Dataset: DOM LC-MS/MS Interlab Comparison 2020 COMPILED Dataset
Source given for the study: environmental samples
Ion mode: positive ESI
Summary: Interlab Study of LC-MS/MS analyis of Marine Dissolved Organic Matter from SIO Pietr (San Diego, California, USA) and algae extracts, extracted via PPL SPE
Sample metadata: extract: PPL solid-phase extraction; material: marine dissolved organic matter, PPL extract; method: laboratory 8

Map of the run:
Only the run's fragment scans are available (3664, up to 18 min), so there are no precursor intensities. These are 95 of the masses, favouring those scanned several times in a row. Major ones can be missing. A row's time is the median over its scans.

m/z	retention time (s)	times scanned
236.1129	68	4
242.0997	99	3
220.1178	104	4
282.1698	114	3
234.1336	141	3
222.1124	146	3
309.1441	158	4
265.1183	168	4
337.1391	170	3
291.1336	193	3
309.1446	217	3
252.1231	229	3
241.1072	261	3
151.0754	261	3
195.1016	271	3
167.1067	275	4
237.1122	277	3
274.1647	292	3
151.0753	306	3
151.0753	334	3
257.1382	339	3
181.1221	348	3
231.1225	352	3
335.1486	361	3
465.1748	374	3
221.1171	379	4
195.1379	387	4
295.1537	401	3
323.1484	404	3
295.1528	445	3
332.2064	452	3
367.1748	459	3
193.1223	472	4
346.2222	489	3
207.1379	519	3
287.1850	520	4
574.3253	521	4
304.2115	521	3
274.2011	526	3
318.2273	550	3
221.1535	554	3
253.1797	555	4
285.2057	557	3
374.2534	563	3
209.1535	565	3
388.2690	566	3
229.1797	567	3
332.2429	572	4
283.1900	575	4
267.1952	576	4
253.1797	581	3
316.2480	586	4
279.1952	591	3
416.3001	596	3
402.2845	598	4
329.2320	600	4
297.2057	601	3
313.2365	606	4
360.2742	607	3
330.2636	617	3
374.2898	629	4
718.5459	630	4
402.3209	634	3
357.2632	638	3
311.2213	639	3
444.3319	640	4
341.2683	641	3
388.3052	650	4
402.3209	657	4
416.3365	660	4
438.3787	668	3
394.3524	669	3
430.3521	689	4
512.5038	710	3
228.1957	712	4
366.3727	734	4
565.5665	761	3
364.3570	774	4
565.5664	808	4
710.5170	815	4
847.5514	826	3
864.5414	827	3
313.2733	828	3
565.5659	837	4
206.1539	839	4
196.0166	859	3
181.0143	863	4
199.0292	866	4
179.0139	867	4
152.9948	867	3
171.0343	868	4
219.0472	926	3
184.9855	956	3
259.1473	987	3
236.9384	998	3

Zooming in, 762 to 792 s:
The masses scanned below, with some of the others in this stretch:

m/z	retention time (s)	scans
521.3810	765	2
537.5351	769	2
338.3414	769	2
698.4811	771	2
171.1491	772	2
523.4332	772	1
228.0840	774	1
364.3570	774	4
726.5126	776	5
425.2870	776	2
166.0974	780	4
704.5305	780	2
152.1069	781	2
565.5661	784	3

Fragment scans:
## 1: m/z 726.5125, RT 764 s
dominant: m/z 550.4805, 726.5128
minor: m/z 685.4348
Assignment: Likely formula C38H73NO10 ([M+Na]+, ion C38H73NNaO10+). Class: Sphingolipids.
Fragment ions: 550.4805: C32H65NNaO4+; 726.5128: precursor
Possible structures for C38H73NO10 [M+Na]+ (probability): Alpha-Galactouronosylceramide II, CCCCCCCCCCCCCCCC(O)C(COC1OC(C(=O)O)C(O)C(O)C1O)NC(=O)C(O)CCCCCCCCCCCC 39%; CCCCCCCCCCCCCCC(O)C(O)C(COC1OC(C(=O)O)C(O)C(O)C1O)NC(=O)CCCCCCCCCCCCC (in silico) 7%; other 54%

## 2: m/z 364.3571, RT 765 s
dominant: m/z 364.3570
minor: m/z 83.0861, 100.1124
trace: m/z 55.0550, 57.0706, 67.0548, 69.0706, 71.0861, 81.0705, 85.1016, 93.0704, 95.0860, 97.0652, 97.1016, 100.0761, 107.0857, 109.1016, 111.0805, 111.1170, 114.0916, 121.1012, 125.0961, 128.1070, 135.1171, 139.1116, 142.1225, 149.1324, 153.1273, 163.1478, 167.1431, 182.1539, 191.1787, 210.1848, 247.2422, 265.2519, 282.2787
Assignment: Composition C24H46NO+; not identified further.
Fragment ions: 55.0550: C4H7+; 57.0706: C4H9+; 67.0548: C5H7+; 69.0706: C5H9+; 71.0861: C5H11+; 81.0705: C6H9+; 83.0861: C6H11+; 85.1016: C6H13+; 93.0704: C7H9+; 95.0860: C7H11+; 97.0652: C6H9O+; 97.1016: C7H13+; 100.0761: C5H10NO+; 100.1124: C6H14N+; 107.0857: C8H11+; 109.1016: C8H13+; 111.0805: C7H11O+; 111.1170: C8H15+; 114.0916: C6H12NO+; 121.1012: C9H13+; 125.0961: C8H13O+; 128.1070: C7H14NO+; 135.1171: C10H15+; 139.1116: C9H15O+; 142.1225: C8H16NO+; 149.1324: C11H17+; 153.1273: C10H17O+; 163.1478: C12H19+; 167.1431: C11H19O+; 182.1539: C11H20NO+; 210.1848: C13H24NO+; 247.2422: C18H31+; 364.3570: precursor

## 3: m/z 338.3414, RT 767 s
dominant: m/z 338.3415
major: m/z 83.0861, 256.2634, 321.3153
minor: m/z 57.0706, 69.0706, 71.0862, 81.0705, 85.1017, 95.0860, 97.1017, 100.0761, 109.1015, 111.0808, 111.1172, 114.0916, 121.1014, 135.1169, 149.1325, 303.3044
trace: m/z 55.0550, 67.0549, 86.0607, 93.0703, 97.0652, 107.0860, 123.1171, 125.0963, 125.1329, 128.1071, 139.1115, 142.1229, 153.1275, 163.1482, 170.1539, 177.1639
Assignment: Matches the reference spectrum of FA 22:1 amide: C22H43NO, ion [M+H]+. Class: fatty acid amide.
Fragment ions: 55.0550: C4H7+; 57.0706: C4H9+; 67.0549: C5H7+; 69.0706: C5H9+; 71.0862: C5H11+; 81.0705: C6H9+; 83.0861: C6H11+; 85.1017: C6H13+; 86.0607: C4H8NO+; 93.0703: C7H9+; 95.0860: C7H11+; 97.0652: C6H9O+; 97.1017: C7H13+; 100.0761: C5H10NO+; 107.0860: C8H11+; 109.1015: C8H13+; 111.0808: C7H11O+; 111.1172: C8H15+; 114.0916: C6H12NO+; 121.1014: C9H13+; 123.1171: C9H15+; 125.0963: C8H13O+; 125.1329: C9H17+; 128.1071: C7H14NO+; 135.1169: C10H15+; 139.1115: C9H15O+; 142.1229: C8H16NO+; 149.1325: C11H17+; 163.1482: C12H19+; 170.1539: C10H20NO+; 177.1639: C13H21+; 303.3044: C22H39+ (H2O + NH3 lost); 321.3153: C22H41O+ (NH3 lost); 338.3415: precursor

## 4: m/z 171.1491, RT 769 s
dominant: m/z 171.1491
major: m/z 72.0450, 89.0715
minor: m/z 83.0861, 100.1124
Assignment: Likely formula C9H18N2O ([M+H]+, ion C9H19N2O+).
Fragment ions: 72.0450: C3H6NO+ (C6H13N lost); 83.0861: C6H11+ (C3H8N2O lost); 89.0715: C3H9N2O+ (C6H10 lost); 100.1124: C6H14N+ (C3H5NO lost); 171.1491: precursor
Possible structures for C9H18N2O [M+H]+ (probability): 3-Cyclohexyl-1,1-dimethylurea, CN(C)C(=O)NC1CCCCC1 28%; other 72%

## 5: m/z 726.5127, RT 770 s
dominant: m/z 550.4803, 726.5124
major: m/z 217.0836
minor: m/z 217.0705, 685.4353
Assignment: Likely formula C38H73NO10 ([M+Na]+, ion C38H73NNaO10+).
Fragment ions: 217.0705: C9H13O6+; 550.4803: C32H65NNaO4+; 726.5124: precursor

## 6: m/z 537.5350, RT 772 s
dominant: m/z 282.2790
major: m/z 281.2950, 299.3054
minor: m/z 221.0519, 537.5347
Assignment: Likely N-[2-(hexadecanoylamino)ethyl]hexadecanamide, CCCCCCCCCCCCCCCC(=O)NCCNC(=O)CCCCCCCCCCCCCCC or a close isomer (C34H68N2O2, [M+H]+). Class: Fatty Acyls.
Fragment ions: 281.2950: C18H37N2+; 282.2790: C18H36NO+; 299.3054: C18H39N2O+; 537.5347: precursor

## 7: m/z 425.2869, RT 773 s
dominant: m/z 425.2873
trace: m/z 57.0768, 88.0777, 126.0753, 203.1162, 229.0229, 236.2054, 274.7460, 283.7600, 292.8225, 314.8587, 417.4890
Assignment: Ion formula probably C22H42NaO6+. Another ion of the same compound would help confirm this.

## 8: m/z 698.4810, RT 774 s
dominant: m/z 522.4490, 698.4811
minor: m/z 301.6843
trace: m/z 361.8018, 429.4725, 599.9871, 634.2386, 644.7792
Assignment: Likely formula C36H69NO10 ([M+Na]+, ion C36H69NNaO10+). Another ion of the same compound would help confirm this.
Fragment ions: 522.4490: C30H61NNaO4+; 698.4811: precursor

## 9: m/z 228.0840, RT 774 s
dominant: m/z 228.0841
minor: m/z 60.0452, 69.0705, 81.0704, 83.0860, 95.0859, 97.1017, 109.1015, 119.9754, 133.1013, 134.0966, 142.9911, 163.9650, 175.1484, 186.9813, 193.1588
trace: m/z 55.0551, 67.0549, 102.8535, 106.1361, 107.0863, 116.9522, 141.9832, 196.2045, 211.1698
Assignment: Low-mass fragments fit 69.0705 C5H9+.

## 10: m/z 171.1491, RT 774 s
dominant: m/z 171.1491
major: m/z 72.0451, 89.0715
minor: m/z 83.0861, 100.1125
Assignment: Likely formula C9H18N2O ([M+H]+, ion C9H19N2O+).
Fragment ions: 72.0451: C3H6NO+ (C6H13N lost); 83.0861: C6H11+ (C3H8N2O lost); 89.0715: C3H9N2O+ (C6H10 lost); 100.1125: C6H14N+ (C3H5NO lost); 171.1491: precursor
Possible structures for C9H18N2O [M+H]+ (probability): 3-Cyclohexyl-1,1-dimethylurea, CN(C)C(=O)NC1CCCCC1 28%; other 72%

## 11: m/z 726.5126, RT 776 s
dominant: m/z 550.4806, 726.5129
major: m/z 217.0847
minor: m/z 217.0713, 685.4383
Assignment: Likely formula C38H73NO10 ([M+Na]+, ion C38H73NNaO10+).
Fragment ions: 217.0713: C9H13O6+; 550.4806: C32H65NNaO4+; 726.5129: precursor

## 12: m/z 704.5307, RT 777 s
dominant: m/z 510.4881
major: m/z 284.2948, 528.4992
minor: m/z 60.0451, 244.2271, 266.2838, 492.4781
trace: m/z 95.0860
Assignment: Tentatively Alpha-Galactouronosylceramide II, CCCCCCCCCCCCCCCC(O)C(COC1OC(C(=O)O)C(O)C(O)C1O)NC(=O)C(O)CCCCCCCCCCCC or a related isomer (C38H73NO10, [M+H]+). Class: Sphingolipids.
Fragment ions: 60.0451: C2H6NO+; 95.0860: C7H11+; 244.2271: C14H30NO2+; 284.2948: C18H38NO+; 492.4781: C32H62NO2+; 510.4881: C32H64NO3+; 528.4992: C32H66NO4+

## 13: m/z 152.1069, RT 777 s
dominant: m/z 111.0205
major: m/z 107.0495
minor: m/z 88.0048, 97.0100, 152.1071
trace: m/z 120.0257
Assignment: Ion formula probably C9H14NO+. Much of the strong signal is not assigned to this ion.

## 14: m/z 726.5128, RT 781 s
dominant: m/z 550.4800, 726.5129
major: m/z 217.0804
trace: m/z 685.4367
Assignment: Ion formula probably C38H73NNaO10+. This scan alone may not settle the call.

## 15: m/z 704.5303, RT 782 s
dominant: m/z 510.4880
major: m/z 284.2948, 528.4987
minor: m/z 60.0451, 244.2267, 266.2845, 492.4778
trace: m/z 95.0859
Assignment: Tentatively Alpha-Galactouronosylceramide II, CCCCCCCCCCCCCCCC(O)C(COC1OC(C(=O)O)C(O)C(O)C1O)NC(=O)C(O)CCCCCCCCCCCC or a related isomer (C38H73NO10, [M+H]+). Class: Sphingolipids.
Fragment ions: 60.0451: C2H6NO+; 95.0859: C7H11+; 244.2267: C14H30NO2+; 266.2845: C18H36N+; 284.2948: C18H38NO+; 492.4778: C32H62NO2+; 510.4880: C32H64NO3+; 528.4987: C32H66NO4+

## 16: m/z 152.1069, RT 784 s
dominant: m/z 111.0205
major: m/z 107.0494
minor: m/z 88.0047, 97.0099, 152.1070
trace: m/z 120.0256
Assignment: Ion formula probably C9H14NO+. Much of the strong signal is not assigned to this ion.

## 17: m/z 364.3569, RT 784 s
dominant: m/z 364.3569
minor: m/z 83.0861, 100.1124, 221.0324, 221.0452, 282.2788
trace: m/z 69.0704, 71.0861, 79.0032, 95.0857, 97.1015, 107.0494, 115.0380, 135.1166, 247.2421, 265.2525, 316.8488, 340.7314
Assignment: Composition C24H46NO+; not identified further. This scan alone may not settle the call.
Fragment ions: 69.0704: C5H9+; 71.0861: C5H11+; 83.0861: C6H11+; 95.0857: C7H11+; 97.1015: C7H13+; 100.1124: C6H14N+; 107.0494: C7H7O+; 135.1166: C10H15+; 247.2421: C18H31+; 265.2525: C18H33O+ (C6H13N lost); 282.2788: C18H36NO+ (C6H10 lost); 364.3569: precursor

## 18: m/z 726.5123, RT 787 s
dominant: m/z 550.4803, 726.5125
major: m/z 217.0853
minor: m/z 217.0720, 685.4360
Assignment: Likely formula C38H73NO10 ([M+Na]+, ion C38H73NNaO10+). Class: Sphingolipids. This scan alone may not settle the call.
Fragment ions: 217.0720: C9H13O6+; 550.4803: C32H65NNaO4+; 726.5125: precursor
Possible structures for C38H73NO10 [M+Na]+ (probability): Alpha-Galactouronosylceramide II, CCCCCCCCCCCCCCCC(O)C(COC1OC(C(=O)O)C(O)C(O)C1O)NC(=O)C(O)CCCCCCCCCCCC 28%; CCCCCCCCCCCCCCC(O)C(O)C(COC1OC(C(=O)O)C(O)C(O)C1O)NC(=O)CCCCCCCCCCCCC (in silico) 5%; other 67%

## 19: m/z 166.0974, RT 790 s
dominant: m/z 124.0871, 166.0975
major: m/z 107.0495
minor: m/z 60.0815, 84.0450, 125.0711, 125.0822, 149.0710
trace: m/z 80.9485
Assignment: Likely formula C8H11N3O ([M+H]+, ion C8H12N3O+).
Fragment ions: 84.0450: C4H6NO+ (C4H6N2 lost); 107.0495: C7H7O+ (CH5N3 lost); 124.0871: C6H10N3+ (C2H2O lost); 125.0711: C6H9N2O+ (C2H3N lost); 149.0710: C8H9N2O+ (NH3 lost); 166.0975: precursor
Possible structures for C8H11N3O [M+H]+ (probability): N-(2,5-dimethylpyrimidin-4-yl)acetamide, CC(=O)Nc1nc(C)ncc1C (in silico) 9%; CC(=O)Nc1cnc(C)nc1C (in silico) 4%; CC(=O)Nc1nc(C)cnc1C (in silico) 4%; other 83%

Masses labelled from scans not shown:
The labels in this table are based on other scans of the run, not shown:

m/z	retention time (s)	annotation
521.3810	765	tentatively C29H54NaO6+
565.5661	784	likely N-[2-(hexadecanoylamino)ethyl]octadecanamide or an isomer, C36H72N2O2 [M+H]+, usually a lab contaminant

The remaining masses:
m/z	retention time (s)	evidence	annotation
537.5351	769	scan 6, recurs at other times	likely N-[2-(hexadecanoylamino)ethyl]hexadecanamide or an isomer, C34H68N2O2 [M+H]+, usually a lab contaminant (perhaps background, or a peak's tail)
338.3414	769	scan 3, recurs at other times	putatively FA 22:1 amide, C22H43NO [M+H]+, usually a lab contaminant (perhaps background, or a peak's tail)
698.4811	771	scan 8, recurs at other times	probably C36H69NO10 [M+Na]+ (perhaps background, or a peak's tail)
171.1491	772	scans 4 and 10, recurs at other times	probably C9H18N2O [M+H]+ (perhaps background, or a peak's tail)
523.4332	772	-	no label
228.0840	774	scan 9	no label
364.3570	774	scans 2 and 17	C24H46NO+
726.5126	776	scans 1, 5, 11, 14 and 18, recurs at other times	probably C38H73NO10 [M+Na]+ (perhaps background, or a peak's tail)
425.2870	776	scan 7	tentatively C22H42NaO6+
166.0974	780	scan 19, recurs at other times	probably C8H11N3O [M+H]+ (perhaps background, or a peak's tail)
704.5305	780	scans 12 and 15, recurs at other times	tentatively Alpha-Galactouronosylceramide II or an isomer, C38H73NO10 [M+H]+ (perhaps background, or a peak's tail)
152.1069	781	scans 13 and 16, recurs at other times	tentatively C9H14NO+ (the spectrum may be mixed) (perhaps background, or a peak's tail)